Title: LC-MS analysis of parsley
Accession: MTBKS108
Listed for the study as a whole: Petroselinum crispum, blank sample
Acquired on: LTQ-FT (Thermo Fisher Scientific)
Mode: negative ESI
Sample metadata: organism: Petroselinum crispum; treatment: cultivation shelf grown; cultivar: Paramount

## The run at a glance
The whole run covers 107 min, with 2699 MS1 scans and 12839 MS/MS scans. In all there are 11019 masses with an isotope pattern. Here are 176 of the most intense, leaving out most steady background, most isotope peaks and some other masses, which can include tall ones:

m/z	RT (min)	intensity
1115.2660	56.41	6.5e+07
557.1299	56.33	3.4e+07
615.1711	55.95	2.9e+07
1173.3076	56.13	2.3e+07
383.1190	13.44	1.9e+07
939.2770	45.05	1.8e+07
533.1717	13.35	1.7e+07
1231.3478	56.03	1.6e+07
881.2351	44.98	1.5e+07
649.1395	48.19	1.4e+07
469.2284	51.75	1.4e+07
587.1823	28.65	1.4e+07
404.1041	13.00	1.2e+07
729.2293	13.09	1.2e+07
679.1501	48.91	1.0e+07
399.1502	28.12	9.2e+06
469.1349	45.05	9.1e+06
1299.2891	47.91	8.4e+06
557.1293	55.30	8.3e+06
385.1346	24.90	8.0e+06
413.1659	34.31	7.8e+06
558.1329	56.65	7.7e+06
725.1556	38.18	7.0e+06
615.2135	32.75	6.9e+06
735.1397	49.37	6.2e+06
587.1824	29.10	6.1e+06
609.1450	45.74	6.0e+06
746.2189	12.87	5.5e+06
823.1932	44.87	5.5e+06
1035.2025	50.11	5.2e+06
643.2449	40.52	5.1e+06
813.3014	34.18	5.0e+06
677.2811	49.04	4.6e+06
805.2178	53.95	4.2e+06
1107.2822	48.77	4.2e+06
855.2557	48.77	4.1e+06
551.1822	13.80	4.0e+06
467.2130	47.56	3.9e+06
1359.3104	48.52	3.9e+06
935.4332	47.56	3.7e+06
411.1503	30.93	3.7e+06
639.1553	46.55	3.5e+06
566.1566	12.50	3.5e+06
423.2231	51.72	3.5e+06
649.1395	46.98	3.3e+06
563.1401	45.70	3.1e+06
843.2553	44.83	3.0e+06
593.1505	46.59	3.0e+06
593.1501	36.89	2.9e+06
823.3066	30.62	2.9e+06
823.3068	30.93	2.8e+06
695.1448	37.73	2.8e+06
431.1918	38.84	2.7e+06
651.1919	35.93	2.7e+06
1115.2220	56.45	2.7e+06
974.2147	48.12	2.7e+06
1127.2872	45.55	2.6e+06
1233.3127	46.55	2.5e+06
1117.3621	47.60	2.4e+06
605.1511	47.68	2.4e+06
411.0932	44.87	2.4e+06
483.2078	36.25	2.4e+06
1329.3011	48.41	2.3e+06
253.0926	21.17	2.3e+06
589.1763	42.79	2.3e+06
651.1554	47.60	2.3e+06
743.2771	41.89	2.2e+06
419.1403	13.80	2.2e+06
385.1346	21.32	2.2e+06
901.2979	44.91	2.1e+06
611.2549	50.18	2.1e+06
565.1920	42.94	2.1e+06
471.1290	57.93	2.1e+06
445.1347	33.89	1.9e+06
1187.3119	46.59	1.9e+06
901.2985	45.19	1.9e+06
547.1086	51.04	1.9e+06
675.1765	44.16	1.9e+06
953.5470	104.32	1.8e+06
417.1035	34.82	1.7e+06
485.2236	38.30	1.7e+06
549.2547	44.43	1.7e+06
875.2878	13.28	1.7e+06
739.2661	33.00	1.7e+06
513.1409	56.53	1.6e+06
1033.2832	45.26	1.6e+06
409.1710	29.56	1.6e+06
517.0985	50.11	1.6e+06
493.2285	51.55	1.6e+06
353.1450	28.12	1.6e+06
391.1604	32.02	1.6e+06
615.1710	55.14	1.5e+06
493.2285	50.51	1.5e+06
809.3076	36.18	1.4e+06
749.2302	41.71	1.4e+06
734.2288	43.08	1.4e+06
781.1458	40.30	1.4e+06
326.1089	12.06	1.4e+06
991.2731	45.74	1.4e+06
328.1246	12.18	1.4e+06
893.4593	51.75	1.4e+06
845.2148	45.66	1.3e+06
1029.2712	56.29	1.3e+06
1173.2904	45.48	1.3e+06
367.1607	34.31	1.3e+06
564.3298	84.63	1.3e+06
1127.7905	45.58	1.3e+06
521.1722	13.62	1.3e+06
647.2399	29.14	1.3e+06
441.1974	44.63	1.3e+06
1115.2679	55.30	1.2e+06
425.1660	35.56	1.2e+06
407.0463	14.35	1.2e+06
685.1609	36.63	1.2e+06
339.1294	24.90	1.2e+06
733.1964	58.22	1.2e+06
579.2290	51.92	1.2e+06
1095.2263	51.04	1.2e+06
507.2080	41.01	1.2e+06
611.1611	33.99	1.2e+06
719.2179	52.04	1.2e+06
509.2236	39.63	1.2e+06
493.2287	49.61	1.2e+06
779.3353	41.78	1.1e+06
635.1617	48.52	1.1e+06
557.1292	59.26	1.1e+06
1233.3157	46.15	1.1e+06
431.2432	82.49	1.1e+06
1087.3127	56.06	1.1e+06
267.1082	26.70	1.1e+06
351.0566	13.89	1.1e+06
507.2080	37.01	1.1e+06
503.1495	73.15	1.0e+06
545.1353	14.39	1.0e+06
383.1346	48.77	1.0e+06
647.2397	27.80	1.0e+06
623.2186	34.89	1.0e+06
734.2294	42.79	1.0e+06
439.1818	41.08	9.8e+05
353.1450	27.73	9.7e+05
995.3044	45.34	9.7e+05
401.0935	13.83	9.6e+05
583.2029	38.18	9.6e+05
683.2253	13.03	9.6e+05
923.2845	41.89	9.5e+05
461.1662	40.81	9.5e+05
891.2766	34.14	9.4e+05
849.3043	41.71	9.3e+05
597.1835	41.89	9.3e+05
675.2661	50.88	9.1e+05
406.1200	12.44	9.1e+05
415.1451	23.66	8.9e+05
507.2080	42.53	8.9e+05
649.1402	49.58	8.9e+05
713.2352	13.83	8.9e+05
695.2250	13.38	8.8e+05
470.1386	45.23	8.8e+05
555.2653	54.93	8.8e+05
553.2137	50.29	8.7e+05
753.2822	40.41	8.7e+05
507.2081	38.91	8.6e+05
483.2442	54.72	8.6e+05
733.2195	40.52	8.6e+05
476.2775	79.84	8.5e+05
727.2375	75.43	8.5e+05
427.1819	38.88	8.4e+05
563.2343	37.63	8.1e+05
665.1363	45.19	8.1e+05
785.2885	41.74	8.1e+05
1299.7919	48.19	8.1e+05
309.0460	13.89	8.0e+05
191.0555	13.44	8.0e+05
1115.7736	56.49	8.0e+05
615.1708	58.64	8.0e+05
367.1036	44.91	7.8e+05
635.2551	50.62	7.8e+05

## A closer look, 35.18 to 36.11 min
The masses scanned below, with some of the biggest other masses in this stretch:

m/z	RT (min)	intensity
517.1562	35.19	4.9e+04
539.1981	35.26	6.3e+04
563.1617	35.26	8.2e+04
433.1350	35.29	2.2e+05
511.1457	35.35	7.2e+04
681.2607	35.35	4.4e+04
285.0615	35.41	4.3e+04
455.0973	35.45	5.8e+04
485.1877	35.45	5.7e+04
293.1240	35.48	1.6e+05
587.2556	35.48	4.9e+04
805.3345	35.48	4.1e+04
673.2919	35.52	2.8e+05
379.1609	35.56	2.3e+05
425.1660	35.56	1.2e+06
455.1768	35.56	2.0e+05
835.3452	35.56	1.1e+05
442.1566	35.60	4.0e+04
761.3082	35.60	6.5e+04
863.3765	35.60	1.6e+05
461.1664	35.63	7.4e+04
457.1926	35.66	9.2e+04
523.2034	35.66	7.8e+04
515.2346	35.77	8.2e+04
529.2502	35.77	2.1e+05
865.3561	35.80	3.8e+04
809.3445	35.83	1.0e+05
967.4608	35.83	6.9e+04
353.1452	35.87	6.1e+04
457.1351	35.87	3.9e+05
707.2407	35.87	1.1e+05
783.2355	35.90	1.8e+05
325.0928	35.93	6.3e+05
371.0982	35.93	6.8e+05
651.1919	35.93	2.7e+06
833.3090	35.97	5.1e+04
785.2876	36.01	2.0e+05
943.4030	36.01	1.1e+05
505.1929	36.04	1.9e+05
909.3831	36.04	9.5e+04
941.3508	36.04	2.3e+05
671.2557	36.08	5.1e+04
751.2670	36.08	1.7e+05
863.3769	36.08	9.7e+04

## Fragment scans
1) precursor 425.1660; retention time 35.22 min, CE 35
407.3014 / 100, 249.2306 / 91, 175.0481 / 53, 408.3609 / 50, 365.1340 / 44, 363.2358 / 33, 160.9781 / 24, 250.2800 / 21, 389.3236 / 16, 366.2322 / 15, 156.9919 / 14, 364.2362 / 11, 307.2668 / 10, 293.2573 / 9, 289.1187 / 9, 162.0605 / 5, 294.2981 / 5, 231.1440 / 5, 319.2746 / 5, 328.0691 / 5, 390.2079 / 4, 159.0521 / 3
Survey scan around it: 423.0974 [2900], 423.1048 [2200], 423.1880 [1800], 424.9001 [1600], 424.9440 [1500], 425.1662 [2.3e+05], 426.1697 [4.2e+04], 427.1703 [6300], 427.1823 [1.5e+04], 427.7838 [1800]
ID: Composition C17H29O12-; not identified further. A better scan would help confirm this. Some main peaks are unassigned, so the spectrum may be mixed.

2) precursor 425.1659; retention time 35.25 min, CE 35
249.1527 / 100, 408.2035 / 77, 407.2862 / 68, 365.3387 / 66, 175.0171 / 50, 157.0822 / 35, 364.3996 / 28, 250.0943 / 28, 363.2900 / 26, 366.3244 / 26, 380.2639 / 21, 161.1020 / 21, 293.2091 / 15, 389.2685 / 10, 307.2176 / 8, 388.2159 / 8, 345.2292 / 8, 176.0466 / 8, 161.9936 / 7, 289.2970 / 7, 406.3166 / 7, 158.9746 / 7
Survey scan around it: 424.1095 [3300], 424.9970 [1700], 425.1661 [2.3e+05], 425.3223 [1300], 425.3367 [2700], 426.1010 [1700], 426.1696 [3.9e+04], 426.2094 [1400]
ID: Composition C17H29O12-; not identified further. A better scan would help confirm this. Some main peaks are unassigned, so the spectrum may be mixed.

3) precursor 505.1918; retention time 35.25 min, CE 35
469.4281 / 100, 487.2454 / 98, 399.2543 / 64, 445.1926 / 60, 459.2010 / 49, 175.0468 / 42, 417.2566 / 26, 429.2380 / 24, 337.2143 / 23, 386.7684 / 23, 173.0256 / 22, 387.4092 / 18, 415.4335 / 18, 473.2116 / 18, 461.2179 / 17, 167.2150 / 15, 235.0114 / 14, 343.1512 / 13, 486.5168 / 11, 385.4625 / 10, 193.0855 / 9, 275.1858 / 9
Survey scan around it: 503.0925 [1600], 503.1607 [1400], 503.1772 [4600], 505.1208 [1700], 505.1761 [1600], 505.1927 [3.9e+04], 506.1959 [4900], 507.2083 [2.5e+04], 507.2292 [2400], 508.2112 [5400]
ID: Tentative composition C20H34NaO13-. This ion alone may not settle the call. Some main peaks are unassigned, so the spectrum may be mixed.

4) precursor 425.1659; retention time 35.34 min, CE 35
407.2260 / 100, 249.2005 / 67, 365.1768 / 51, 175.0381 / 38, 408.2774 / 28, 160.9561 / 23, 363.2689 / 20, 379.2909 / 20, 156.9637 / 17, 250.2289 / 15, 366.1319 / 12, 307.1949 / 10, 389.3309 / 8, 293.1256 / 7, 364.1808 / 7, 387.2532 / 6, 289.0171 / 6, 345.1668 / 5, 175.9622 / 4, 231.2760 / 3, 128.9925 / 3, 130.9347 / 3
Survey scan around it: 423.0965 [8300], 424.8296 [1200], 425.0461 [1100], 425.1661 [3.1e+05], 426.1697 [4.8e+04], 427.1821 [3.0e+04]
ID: Tentative composition C17H29O12-. A better scan would help confirm this. Some main peaks are unassigned, so the spectrum may be mixed.

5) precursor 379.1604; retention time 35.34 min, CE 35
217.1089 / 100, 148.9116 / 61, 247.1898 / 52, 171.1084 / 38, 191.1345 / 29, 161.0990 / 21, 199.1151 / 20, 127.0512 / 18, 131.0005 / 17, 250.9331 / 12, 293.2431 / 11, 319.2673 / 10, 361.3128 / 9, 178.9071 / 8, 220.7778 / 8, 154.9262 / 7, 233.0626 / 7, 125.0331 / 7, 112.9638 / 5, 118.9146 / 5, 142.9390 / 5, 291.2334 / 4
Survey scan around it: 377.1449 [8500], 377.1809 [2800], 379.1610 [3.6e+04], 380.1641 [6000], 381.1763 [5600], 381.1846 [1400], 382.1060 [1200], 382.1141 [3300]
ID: Elutes with scan 1, and together they fit one molecule, C16H28O10, as [M+HCOO]- there and [M-H]- here. That would make the ion C16H27O10-.

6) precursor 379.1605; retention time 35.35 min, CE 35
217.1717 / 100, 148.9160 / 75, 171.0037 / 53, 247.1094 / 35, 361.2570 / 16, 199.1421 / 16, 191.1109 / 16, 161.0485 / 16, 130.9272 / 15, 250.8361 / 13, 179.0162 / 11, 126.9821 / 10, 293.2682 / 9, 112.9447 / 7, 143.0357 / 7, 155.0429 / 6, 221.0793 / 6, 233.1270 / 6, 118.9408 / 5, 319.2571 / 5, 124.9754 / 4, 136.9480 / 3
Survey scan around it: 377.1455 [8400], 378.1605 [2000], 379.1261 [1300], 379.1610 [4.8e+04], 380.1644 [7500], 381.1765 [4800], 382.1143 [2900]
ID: Appears at about the same time as scan 1, and the two masses fit one molecule, C16H28O10, as [M+HCOO]- there and [M-H]- here. The ion is then C16H27O10-.

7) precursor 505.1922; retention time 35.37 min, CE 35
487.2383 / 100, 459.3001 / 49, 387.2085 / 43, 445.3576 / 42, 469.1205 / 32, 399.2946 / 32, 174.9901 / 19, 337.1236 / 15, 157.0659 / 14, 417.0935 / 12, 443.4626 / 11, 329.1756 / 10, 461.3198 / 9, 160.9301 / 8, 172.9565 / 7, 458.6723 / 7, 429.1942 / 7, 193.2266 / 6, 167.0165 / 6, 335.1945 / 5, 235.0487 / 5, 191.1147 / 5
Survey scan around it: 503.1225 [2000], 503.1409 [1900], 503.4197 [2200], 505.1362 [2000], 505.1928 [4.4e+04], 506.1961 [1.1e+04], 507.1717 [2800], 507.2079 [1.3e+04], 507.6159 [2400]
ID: Tentative composition C22H33O13-. Some main peaks are unassigned, so the spectrum may be mixed.

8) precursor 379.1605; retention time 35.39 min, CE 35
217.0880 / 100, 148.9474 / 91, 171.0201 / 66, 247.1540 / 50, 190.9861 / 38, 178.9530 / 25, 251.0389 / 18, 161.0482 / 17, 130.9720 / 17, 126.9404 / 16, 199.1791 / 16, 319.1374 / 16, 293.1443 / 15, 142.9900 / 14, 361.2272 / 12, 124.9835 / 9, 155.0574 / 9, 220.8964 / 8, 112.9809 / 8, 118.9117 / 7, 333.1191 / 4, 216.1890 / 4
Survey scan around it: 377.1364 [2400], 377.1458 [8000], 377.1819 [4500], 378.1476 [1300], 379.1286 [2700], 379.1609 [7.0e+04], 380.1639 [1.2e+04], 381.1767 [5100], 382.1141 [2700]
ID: Appears at about the same time as scan 1, and together they fit one molecule, C16H28O10, as [M+HCOO]- there and [M-H]- here. The ion is then C16H27O10-.

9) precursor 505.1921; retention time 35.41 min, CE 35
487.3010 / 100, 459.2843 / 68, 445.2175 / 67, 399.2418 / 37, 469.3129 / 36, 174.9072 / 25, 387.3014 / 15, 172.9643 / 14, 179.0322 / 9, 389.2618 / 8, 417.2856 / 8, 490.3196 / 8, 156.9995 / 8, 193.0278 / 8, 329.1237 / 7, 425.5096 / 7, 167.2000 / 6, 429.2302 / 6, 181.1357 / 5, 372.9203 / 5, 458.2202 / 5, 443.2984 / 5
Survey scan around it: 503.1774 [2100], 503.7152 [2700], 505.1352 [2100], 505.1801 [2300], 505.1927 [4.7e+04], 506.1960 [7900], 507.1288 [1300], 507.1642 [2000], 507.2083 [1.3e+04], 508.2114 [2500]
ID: Tentative composition C22H33O13-. A better scan would help confirm this. Some main peaks are unassigned, so the spectrum may be mixed.

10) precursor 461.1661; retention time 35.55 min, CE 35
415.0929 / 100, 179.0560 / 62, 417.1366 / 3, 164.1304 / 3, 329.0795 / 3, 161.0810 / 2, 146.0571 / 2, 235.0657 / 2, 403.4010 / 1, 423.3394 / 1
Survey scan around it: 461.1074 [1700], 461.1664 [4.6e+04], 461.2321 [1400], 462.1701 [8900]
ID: Tentative composition C20H29O12-. A better scan would help confirm this. Some main peaks are unassigned, so the spectrum may be mixed.

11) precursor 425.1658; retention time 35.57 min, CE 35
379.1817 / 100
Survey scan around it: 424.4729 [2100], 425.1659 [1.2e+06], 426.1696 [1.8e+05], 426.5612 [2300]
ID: Composition C17H29O12-; not identified further. This ion alone may not settle the call. Some main peaks are unassigned, so the spectrum may be mixed.

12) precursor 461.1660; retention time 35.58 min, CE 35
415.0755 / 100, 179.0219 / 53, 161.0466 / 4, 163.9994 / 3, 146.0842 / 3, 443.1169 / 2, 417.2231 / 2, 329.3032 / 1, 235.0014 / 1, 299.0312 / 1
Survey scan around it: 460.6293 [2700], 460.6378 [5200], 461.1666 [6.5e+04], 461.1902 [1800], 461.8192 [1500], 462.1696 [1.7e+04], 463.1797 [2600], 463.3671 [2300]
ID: Tentative composition C20H29O12-. A better scan would help confirm this. Some main peaks are unassigned, so the spectrum may be mixed.

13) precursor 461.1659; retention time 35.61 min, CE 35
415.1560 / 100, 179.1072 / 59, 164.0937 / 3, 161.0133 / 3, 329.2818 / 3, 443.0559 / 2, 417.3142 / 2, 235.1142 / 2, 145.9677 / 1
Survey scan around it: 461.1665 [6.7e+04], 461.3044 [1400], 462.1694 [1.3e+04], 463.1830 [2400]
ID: Tentative composition C20H29O12-.

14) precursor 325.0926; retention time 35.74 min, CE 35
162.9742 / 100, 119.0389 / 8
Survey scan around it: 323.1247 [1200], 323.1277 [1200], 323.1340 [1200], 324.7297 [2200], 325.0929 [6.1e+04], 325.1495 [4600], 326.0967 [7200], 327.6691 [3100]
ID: Tentative composition C15H17O8-. This ion alone may not settle the call. Some main peaks are unassigned, so the spectrum may be mixed.

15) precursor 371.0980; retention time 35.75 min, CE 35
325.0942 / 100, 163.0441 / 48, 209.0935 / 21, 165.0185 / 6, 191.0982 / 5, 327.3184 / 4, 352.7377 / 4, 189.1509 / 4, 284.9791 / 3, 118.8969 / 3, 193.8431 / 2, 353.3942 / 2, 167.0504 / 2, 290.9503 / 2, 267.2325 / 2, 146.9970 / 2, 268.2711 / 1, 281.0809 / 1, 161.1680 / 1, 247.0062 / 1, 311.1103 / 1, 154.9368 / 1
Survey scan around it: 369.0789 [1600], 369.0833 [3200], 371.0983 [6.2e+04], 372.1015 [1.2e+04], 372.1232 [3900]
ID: Tentative composition C16H19O10-.
Peak assignments:
- 325.0942 = C15H17O8- (CH2O2 lost)
- 165.0185 = C8H5O4-

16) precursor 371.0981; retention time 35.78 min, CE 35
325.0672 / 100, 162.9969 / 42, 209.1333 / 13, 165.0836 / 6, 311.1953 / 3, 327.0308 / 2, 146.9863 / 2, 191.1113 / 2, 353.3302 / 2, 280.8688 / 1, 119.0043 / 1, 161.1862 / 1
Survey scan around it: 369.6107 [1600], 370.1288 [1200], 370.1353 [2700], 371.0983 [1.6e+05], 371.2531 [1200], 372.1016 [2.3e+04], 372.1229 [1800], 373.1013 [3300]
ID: Tentative composition C16H19O10-. A better scan would help confirm this. Some main peaks are unassigned, so the spectrum may be mixed.

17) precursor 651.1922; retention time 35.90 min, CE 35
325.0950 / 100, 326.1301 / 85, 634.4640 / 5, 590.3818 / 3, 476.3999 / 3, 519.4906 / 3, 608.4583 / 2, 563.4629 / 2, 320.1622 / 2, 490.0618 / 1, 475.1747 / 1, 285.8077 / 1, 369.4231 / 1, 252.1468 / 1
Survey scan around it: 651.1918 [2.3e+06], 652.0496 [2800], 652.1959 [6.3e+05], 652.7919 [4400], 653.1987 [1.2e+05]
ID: Tentative composition C30H35O16-. A better scan would help confirm this.

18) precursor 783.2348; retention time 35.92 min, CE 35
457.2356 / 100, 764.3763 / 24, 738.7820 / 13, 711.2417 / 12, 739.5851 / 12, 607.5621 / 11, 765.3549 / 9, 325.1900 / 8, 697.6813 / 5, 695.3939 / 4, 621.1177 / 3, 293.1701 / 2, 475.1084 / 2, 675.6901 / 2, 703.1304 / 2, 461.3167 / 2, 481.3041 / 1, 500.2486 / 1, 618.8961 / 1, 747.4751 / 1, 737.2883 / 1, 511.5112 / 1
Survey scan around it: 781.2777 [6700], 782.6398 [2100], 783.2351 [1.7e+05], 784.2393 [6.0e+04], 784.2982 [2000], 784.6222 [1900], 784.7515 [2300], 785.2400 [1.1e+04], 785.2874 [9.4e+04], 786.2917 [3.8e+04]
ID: Tentative composition C35H43O20-. A better scan would help confirm this.

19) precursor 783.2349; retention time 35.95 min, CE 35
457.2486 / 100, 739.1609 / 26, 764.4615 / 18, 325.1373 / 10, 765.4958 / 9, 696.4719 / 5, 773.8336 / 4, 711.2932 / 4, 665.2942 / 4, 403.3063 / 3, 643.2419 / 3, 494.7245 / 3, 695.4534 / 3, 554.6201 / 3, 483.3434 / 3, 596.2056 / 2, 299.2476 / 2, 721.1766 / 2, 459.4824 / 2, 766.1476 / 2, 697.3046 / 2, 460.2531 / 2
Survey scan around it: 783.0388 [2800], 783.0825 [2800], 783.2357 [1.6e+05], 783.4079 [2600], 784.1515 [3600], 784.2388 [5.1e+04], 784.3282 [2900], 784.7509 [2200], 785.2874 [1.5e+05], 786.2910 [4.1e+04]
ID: Tentative composition C35H43O20-. A better scan would help confirm this.

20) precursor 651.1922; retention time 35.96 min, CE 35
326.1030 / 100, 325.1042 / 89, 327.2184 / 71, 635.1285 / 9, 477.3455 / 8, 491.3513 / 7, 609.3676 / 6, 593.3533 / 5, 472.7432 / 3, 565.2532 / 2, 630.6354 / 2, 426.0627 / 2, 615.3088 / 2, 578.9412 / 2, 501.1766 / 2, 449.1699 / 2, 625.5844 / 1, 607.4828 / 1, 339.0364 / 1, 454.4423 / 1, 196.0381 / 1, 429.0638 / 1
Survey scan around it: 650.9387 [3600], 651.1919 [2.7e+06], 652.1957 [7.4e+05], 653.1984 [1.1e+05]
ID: Tentative composition C30H35O16-. A better scan would help confirm this.

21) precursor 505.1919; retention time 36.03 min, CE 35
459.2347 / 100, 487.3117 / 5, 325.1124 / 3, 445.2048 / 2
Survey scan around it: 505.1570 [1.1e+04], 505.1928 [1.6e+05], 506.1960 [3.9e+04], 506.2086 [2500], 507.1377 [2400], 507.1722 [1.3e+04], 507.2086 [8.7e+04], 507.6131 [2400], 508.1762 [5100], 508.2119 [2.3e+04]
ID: Tentative composition C20H34NaO13-. This ion alone may not settle the call. Some main peaks are unassigned, so the spectrum may be mixed.

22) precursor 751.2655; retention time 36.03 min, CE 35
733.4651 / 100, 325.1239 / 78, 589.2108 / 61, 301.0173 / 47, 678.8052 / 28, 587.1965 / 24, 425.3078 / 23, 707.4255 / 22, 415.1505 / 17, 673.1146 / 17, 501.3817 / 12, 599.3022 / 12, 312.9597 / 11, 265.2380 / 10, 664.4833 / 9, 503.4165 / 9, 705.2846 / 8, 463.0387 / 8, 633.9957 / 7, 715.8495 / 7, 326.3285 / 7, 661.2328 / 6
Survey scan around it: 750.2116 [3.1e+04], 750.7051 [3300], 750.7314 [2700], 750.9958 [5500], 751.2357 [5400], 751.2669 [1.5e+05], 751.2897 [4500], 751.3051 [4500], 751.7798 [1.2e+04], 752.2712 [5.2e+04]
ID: Tentative composition C32H47O20-.

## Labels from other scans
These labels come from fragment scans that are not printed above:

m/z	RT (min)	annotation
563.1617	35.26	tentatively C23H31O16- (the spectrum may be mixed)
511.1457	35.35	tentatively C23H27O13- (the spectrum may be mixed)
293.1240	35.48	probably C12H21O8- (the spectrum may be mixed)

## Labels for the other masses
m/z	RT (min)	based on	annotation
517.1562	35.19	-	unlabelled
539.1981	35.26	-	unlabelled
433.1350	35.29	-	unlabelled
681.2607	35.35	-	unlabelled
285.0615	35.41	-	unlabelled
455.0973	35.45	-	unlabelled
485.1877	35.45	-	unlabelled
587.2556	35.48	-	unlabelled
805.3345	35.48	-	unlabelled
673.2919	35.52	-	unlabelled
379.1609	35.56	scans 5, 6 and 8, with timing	probably [M-H]- of the molecule that gives 425.1660 (C16H28O10)
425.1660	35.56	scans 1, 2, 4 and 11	probably C17H29O12- (the spectrum may be mixed), which with 379.1609 and 442.1566 fits [M+HCOO]- of C16H28O10
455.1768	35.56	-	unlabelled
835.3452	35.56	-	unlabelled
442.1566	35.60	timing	probably [M+NO3]- of the molecule that gives 425.1660 (C16H28O10)
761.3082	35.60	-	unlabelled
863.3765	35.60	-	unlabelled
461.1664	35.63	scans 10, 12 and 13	tentatively C20H29O12- (the spectrum may be mixed)
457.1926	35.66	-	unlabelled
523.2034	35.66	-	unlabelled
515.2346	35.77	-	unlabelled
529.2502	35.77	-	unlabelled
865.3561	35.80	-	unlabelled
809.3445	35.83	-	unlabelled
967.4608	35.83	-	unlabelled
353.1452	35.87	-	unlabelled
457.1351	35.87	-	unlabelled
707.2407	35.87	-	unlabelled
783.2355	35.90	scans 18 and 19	tentatively C35H43O20-
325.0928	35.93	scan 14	tentatively C15H17O8- (the spectrum may be mixed)
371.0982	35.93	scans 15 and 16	tentatively C16H19O10-
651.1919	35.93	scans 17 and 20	tentatively C30H35O16-
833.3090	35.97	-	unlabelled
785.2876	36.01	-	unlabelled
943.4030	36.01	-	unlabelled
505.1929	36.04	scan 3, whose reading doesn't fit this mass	unlabelled
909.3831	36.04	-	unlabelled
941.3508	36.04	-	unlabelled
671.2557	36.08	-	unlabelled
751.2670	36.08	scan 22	tentatively C32H47O20-
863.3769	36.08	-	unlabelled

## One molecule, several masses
- At 35.56 min, 3 masses probably come from one molecule, C16H28O10: 425.1660 [M+HCOO]-, 379.1609 [M-H]- and 442.1566 [M+NO3]-.